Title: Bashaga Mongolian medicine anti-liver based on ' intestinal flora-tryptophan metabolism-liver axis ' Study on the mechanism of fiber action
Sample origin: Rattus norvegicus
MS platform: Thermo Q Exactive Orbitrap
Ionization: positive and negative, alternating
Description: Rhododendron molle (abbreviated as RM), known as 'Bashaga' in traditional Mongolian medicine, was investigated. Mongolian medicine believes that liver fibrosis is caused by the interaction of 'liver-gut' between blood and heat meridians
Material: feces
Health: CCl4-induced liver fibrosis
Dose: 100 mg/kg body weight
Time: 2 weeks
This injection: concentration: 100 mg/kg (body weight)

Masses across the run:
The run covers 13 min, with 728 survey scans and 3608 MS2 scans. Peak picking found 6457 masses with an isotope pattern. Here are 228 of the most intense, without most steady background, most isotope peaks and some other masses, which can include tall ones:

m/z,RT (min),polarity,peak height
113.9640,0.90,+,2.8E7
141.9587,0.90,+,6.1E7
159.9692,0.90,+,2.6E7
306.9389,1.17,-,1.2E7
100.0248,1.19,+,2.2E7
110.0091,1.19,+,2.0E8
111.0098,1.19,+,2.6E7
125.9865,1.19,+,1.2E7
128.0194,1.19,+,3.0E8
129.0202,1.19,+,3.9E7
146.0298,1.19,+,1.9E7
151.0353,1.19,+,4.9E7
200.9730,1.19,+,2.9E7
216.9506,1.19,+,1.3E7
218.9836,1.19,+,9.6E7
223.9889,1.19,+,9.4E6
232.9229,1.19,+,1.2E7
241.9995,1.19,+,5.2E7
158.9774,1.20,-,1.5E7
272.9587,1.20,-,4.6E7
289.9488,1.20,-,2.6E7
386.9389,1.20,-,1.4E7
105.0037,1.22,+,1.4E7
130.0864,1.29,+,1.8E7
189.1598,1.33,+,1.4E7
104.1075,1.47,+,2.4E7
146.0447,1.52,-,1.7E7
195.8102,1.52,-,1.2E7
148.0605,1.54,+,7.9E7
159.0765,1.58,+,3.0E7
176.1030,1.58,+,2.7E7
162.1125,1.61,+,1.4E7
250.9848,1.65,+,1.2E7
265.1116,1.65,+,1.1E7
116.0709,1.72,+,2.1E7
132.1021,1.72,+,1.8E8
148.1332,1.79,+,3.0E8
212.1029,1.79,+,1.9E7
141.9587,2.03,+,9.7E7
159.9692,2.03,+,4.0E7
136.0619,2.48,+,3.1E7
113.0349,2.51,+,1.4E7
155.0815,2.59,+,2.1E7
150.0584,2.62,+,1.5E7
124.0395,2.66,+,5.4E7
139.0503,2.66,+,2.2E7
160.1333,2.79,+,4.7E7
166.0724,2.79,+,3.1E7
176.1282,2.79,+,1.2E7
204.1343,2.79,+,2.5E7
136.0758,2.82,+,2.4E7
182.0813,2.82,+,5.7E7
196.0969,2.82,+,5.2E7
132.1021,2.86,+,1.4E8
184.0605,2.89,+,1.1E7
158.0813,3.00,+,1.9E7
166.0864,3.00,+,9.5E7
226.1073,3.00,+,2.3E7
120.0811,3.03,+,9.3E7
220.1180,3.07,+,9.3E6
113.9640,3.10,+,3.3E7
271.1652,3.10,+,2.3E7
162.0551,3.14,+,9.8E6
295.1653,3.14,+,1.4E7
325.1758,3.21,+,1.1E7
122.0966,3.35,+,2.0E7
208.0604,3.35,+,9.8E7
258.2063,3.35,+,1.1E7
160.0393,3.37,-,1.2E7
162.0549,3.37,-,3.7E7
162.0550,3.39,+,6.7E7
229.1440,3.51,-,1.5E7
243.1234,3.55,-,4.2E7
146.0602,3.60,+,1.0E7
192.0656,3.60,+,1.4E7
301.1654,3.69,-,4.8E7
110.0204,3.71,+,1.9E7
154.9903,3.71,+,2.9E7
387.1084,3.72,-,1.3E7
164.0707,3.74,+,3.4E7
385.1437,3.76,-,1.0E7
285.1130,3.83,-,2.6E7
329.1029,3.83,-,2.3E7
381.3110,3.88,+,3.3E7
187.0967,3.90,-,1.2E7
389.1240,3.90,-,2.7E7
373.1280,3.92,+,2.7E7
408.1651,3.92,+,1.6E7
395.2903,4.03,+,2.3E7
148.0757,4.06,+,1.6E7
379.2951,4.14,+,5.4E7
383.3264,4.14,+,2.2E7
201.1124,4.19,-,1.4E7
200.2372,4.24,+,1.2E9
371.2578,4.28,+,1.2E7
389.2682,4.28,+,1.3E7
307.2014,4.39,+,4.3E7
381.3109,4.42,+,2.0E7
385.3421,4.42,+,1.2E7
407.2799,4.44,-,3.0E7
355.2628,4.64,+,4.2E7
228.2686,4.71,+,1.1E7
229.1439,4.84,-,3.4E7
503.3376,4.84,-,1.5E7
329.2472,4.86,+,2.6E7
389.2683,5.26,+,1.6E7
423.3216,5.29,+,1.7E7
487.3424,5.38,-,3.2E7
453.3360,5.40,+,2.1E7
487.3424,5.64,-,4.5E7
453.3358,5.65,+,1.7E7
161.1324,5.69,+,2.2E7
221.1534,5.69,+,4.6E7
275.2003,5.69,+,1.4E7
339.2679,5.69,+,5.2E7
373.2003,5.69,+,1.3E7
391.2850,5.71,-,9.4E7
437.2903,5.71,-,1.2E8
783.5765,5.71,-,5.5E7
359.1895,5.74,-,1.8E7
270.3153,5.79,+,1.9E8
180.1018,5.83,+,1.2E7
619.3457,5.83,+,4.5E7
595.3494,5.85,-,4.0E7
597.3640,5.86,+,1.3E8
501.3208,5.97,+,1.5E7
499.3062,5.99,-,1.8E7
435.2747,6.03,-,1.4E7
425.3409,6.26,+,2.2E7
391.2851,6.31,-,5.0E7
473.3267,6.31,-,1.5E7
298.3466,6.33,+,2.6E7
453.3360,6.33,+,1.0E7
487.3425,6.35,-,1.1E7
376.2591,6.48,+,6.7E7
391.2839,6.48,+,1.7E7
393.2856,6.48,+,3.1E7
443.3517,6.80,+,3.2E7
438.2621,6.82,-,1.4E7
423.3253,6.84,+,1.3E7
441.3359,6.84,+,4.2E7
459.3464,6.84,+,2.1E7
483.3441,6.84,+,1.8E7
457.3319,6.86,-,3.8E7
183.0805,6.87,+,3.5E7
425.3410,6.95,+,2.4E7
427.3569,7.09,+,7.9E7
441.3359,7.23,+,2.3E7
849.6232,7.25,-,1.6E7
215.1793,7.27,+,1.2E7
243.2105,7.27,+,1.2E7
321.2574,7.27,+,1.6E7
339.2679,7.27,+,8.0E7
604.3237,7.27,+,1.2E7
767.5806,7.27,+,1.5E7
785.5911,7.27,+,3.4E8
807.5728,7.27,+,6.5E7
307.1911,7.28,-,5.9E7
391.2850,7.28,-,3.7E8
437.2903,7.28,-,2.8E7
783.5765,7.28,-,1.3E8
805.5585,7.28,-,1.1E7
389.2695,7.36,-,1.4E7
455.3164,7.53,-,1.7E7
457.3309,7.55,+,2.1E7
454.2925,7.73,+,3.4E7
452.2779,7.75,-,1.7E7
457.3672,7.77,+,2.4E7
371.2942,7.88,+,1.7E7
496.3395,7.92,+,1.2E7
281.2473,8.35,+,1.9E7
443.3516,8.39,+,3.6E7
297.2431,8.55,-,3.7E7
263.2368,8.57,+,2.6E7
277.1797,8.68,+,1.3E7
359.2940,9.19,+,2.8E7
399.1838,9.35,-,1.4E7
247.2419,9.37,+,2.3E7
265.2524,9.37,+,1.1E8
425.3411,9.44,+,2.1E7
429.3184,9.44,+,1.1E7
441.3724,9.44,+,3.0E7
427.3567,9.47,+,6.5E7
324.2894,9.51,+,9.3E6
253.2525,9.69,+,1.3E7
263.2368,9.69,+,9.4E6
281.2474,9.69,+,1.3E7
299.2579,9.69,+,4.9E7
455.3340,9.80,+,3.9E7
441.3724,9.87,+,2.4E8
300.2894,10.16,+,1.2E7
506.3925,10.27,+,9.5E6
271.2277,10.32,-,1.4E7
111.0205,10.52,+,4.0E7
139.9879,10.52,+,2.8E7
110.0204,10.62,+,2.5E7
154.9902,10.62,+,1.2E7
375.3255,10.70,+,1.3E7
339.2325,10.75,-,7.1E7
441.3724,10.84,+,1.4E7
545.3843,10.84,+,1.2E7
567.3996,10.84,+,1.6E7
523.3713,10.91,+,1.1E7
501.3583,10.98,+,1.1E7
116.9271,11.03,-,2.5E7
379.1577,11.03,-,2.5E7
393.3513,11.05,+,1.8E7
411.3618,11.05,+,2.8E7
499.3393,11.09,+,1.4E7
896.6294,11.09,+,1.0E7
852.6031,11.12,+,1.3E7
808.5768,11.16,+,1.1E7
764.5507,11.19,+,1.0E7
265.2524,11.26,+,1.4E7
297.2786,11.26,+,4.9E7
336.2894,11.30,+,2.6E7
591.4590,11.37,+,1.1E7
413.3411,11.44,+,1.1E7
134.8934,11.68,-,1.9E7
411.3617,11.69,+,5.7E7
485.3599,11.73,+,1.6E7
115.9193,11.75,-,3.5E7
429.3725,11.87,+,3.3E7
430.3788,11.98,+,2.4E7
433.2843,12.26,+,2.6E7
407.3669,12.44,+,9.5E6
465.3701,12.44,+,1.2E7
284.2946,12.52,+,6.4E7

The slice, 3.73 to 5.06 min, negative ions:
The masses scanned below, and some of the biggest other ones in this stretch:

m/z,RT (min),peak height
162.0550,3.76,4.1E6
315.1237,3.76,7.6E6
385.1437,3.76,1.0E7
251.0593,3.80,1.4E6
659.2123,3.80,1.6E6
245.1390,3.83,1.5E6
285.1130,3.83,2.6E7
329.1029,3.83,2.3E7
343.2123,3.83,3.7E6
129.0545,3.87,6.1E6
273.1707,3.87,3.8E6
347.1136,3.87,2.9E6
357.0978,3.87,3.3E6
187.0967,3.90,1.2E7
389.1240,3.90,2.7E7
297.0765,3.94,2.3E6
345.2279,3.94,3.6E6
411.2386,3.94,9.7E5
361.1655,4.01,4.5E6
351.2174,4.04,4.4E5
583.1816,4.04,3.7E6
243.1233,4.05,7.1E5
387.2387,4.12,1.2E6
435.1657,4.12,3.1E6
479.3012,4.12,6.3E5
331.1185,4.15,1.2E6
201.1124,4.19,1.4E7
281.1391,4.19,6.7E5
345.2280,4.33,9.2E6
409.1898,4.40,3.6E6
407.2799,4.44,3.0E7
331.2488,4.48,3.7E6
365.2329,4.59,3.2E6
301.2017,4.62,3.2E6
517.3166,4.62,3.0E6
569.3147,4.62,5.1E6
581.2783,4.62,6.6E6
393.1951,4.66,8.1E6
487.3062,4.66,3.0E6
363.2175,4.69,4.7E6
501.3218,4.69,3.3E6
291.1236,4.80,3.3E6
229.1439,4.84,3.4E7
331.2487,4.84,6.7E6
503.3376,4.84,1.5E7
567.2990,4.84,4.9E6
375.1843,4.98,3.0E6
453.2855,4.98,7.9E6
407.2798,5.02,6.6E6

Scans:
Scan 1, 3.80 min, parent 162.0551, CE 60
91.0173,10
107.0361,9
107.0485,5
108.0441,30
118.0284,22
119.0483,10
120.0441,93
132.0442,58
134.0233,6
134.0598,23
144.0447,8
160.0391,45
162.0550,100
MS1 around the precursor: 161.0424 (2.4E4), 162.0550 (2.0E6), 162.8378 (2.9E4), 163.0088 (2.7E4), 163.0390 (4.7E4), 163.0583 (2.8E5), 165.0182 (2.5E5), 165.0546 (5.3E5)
Mass differences fit CO to 134.0598, CH2O to 132.0442, C2H2O to 120.0441. Formula: undetermined. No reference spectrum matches.

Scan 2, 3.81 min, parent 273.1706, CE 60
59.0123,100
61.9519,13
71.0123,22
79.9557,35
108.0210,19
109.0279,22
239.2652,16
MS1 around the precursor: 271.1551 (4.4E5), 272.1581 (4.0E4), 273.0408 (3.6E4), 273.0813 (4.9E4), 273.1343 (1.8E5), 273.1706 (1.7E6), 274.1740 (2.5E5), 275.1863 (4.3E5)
Ion formula probably C14H25O5-. Some main peaks are unassigned, so the spectrum may be mixed.

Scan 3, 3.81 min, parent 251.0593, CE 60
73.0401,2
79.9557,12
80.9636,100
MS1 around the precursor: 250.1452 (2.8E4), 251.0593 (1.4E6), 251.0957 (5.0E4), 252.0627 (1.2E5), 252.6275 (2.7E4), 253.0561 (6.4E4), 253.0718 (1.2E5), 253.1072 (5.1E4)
Ion formula probably C9H15O6S-. Some main peaks are unassigned, so the spectrum may be mixed.

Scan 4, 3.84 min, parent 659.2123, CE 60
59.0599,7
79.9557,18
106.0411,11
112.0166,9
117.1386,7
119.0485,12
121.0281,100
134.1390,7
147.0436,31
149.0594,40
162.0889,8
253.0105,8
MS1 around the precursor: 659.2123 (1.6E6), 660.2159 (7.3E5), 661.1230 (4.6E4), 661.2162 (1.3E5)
Ion formula probably C36H35O12-. This scan alone may not settle the call.

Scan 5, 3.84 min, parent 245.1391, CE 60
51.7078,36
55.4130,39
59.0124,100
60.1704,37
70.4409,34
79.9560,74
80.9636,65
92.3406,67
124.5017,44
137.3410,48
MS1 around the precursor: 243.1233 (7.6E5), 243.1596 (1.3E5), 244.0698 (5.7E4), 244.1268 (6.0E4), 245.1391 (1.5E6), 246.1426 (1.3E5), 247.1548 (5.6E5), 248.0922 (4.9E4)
Ion formula probably C12H21O5-. This scan alone may not settle the call. Some main peaks are unassigned, so the spectrum may be mixed.

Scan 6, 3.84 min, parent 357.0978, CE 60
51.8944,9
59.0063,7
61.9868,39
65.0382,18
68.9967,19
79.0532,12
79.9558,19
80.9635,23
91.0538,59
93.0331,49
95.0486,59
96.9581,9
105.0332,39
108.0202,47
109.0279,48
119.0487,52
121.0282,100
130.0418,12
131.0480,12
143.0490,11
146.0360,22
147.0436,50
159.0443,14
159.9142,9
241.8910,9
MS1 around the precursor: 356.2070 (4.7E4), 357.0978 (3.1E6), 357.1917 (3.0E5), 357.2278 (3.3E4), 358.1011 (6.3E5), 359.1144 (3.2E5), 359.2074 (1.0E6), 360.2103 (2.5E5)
Ion formula probably C19H17O7-. Some main peaks are unassigned, so the spectrum may be mixed.

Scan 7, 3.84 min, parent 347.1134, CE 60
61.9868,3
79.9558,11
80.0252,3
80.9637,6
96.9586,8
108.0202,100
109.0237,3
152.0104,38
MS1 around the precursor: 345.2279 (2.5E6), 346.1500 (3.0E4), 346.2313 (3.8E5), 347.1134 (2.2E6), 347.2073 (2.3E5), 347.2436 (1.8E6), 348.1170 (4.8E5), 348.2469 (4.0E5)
Ion formula probably C18H19O7-.

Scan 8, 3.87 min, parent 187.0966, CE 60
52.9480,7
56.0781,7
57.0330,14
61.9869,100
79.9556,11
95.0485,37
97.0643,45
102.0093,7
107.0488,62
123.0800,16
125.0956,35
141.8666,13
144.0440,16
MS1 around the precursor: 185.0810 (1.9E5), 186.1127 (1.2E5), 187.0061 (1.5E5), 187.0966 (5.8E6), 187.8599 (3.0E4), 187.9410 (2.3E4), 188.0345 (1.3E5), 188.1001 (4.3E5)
Mass differences fit CH2O2 + H2O to 123.0800. Ion formula probably C9H15O4-. Some main peaks are unassigned, so the spectrum may be mixed.

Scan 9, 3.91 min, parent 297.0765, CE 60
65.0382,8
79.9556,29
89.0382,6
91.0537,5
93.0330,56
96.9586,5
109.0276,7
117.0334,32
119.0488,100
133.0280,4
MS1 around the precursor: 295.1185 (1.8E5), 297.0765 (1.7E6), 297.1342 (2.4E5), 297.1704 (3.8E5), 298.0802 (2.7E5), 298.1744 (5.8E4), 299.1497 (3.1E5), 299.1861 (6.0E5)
Ion formula probably C17H13O5-. This ion alone may not settle the call.

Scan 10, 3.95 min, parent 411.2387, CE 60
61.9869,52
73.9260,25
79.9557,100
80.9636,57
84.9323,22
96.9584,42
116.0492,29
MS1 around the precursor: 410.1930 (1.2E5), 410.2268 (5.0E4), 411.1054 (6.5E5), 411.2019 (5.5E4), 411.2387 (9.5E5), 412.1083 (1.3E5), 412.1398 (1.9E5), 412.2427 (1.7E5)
Ion formula probably C22H35O7-. This ion alone may not settle the call. Some main peaks are unassigned, so the spectrum may be mixed.

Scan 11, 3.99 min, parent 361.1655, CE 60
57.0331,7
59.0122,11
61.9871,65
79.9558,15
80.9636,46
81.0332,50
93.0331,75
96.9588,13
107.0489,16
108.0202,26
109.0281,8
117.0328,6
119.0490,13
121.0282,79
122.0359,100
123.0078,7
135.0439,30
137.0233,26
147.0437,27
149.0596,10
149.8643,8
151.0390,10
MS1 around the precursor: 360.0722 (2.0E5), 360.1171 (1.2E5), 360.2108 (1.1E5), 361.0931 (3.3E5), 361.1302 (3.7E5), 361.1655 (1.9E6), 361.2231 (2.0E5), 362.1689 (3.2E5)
Ion formula C20H25O6-; adduct and structure open.

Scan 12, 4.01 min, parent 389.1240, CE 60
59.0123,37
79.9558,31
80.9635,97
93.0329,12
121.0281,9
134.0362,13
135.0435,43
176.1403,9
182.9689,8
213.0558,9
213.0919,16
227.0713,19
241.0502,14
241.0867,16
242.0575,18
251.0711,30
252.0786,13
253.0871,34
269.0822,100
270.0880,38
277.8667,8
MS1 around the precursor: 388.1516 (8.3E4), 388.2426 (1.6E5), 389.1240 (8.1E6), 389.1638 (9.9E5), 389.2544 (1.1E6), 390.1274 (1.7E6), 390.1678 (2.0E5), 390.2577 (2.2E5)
Mass differences fit C6H10O5 to 227.0713, C6H8O6 to 213.0919. Ion formula probably C20H21O8-. This ion alone may not settle the call.

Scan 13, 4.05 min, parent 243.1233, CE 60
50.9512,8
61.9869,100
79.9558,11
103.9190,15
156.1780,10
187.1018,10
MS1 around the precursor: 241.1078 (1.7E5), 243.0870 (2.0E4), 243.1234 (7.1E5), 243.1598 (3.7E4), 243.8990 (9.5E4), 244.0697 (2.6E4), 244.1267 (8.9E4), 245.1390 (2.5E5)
Ion formula probably C12H19O5-. This scan alone may not settle the call. Some main peaks are unassigned, so the spectrum may be mixed.

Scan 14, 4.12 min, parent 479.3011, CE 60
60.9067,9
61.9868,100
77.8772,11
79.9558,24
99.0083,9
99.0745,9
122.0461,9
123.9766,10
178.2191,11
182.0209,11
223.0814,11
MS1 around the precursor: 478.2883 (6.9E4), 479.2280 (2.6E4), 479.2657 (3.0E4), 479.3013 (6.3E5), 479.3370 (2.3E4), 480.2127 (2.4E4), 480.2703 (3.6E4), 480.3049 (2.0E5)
Ion formula probably C27H43O7-. Some main peaks are unassigned, so the spectrum may be mixed.

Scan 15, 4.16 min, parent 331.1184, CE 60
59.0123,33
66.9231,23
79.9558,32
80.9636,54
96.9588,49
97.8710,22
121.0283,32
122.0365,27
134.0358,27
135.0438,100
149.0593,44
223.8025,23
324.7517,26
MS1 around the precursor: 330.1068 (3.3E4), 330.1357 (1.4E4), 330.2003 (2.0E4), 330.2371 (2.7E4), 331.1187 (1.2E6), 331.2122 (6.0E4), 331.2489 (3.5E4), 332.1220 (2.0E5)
Ion formula probably C18H19O6-. This ion alone may not settle the call. Some main peaks are unassigned, so the spectrum may be mixed.

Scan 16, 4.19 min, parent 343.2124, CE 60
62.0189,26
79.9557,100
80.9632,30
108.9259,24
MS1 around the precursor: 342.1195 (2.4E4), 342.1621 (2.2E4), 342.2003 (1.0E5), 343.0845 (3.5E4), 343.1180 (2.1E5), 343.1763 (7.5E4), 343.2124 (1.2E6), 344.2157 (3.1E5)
Ion formula probably C18H31O6-. This scan alone may not settle the call. Some main peaks are unassigned, so the spectrum may be mixed.

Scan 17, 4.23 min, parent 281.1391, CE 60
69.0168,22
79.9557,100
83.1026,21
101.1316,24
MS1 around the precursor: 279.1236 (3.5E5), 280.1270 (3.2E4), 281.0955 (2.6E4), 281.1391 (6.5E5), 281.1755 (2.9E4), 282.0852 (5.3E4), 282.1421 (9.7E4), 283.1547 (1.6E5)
Ion formula probably C15H21O5-. Some main peaks are unassigned, so the spectrum may be mixed.

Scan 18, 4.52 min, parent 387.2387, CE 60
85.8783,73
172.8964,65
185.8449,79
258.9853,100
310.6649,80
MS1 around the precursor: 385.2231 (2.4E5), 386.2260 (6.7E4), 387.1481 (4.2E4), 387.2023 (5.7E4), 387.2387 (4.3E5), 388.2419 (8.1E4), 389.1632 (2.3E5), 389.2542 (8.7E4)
Ion formula probably C20H35O7-. This ion alone may not settle the call. Some main peaks are unassigned, so the spectrum may be mixed.

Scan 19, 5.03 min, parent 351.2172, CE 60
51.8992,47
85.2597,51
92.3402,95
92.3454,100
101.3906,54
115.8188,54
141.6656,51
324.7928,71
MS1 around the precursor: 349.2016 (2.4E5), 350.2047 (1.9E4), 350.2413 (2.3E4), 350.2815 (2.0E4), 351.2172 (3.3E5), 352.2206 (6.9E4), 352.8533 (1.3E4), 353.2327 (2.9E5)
Ion formula probably C20H31O5-. This scan alone may not settle the call. Some main peaks are unassigned, so the spectrum may be mixed.

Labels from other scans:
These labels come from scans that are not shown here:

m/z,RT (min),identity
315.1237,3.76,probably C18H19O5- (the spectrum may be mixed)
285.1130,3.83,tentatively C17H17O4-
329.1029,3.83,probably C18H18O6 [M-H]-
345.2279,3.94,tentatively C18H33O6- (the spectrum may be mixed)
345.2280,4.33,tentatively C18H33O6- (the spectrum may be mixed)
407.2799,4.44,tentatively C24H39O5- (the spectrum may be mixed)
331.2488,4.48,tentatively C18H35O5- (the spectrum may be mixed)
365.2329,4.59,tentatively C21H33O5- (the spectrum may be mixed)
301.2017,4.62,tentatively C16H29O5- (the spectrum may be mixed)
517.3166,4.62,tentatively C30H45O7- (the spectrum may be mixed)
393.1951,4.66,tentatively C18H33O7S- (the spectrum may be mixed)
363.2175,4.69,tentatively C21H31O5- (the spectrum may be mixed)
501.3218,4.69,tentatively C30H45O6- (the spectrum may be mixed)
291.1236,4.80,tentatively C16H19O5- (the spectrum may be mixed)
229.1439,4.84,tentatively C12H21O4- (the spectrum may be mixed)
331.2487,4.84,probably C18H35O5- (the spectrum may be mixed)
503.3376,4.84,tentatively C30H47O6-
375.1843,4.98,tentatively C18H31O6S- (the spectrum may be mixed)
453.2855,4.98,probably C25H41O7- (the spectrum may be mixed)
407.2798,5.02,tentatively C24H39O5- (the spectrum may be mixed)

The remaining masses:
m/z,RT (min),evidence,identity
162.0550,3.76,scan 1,not assigned
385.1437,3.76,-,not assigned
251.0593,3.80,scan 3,tentatively C9H15O6S- (the spectrum may be mixed)
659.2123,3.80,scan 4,tentatively C36H35O12-
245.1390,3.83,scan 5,tentatively C12H21O5- (the spectrum may be mixed)
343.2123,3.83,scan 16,tentatively C18H31O6- (the spectrum may be mixed)
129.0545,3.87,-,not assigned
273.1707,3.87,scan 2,tentatively C14H25O5- (the spectrum may be mixed)
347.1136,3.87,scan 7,tentatively C18H19O7-
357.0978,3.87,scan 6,tentatively C19H17O7- (the spectrum may be mixed)
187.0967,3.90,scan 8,tentatively C9H15O4- (the spectrum may be mixed)
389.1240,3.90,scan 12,tentatively C20H21O8-
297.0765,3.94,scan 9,tentatively C17H13O5-
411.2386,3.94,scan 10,tentatively C22H35O7- (the spectrum may be mixed)
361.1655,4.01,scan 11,probably C20H25O6-
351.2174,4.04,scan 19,tentatively C20H31O5- (the spectrum may be mixed)
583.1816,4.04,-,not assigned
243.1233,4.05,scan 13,tentatively C12H19O5- (the spectrum may be mixed)
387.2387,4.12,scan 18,tentatively C20H35O7- (the spectrum may be mixed)
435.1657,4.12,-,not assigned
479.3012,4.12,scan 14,tentatively C27H43O7- (the spectrum may be mixed)
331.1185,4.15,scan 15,tentatively C18H19O6- (the spectrum may be mixed)
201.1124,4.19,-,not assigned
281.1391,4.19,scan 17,tentatively C15H21O5- (the spectrum may be mixed)
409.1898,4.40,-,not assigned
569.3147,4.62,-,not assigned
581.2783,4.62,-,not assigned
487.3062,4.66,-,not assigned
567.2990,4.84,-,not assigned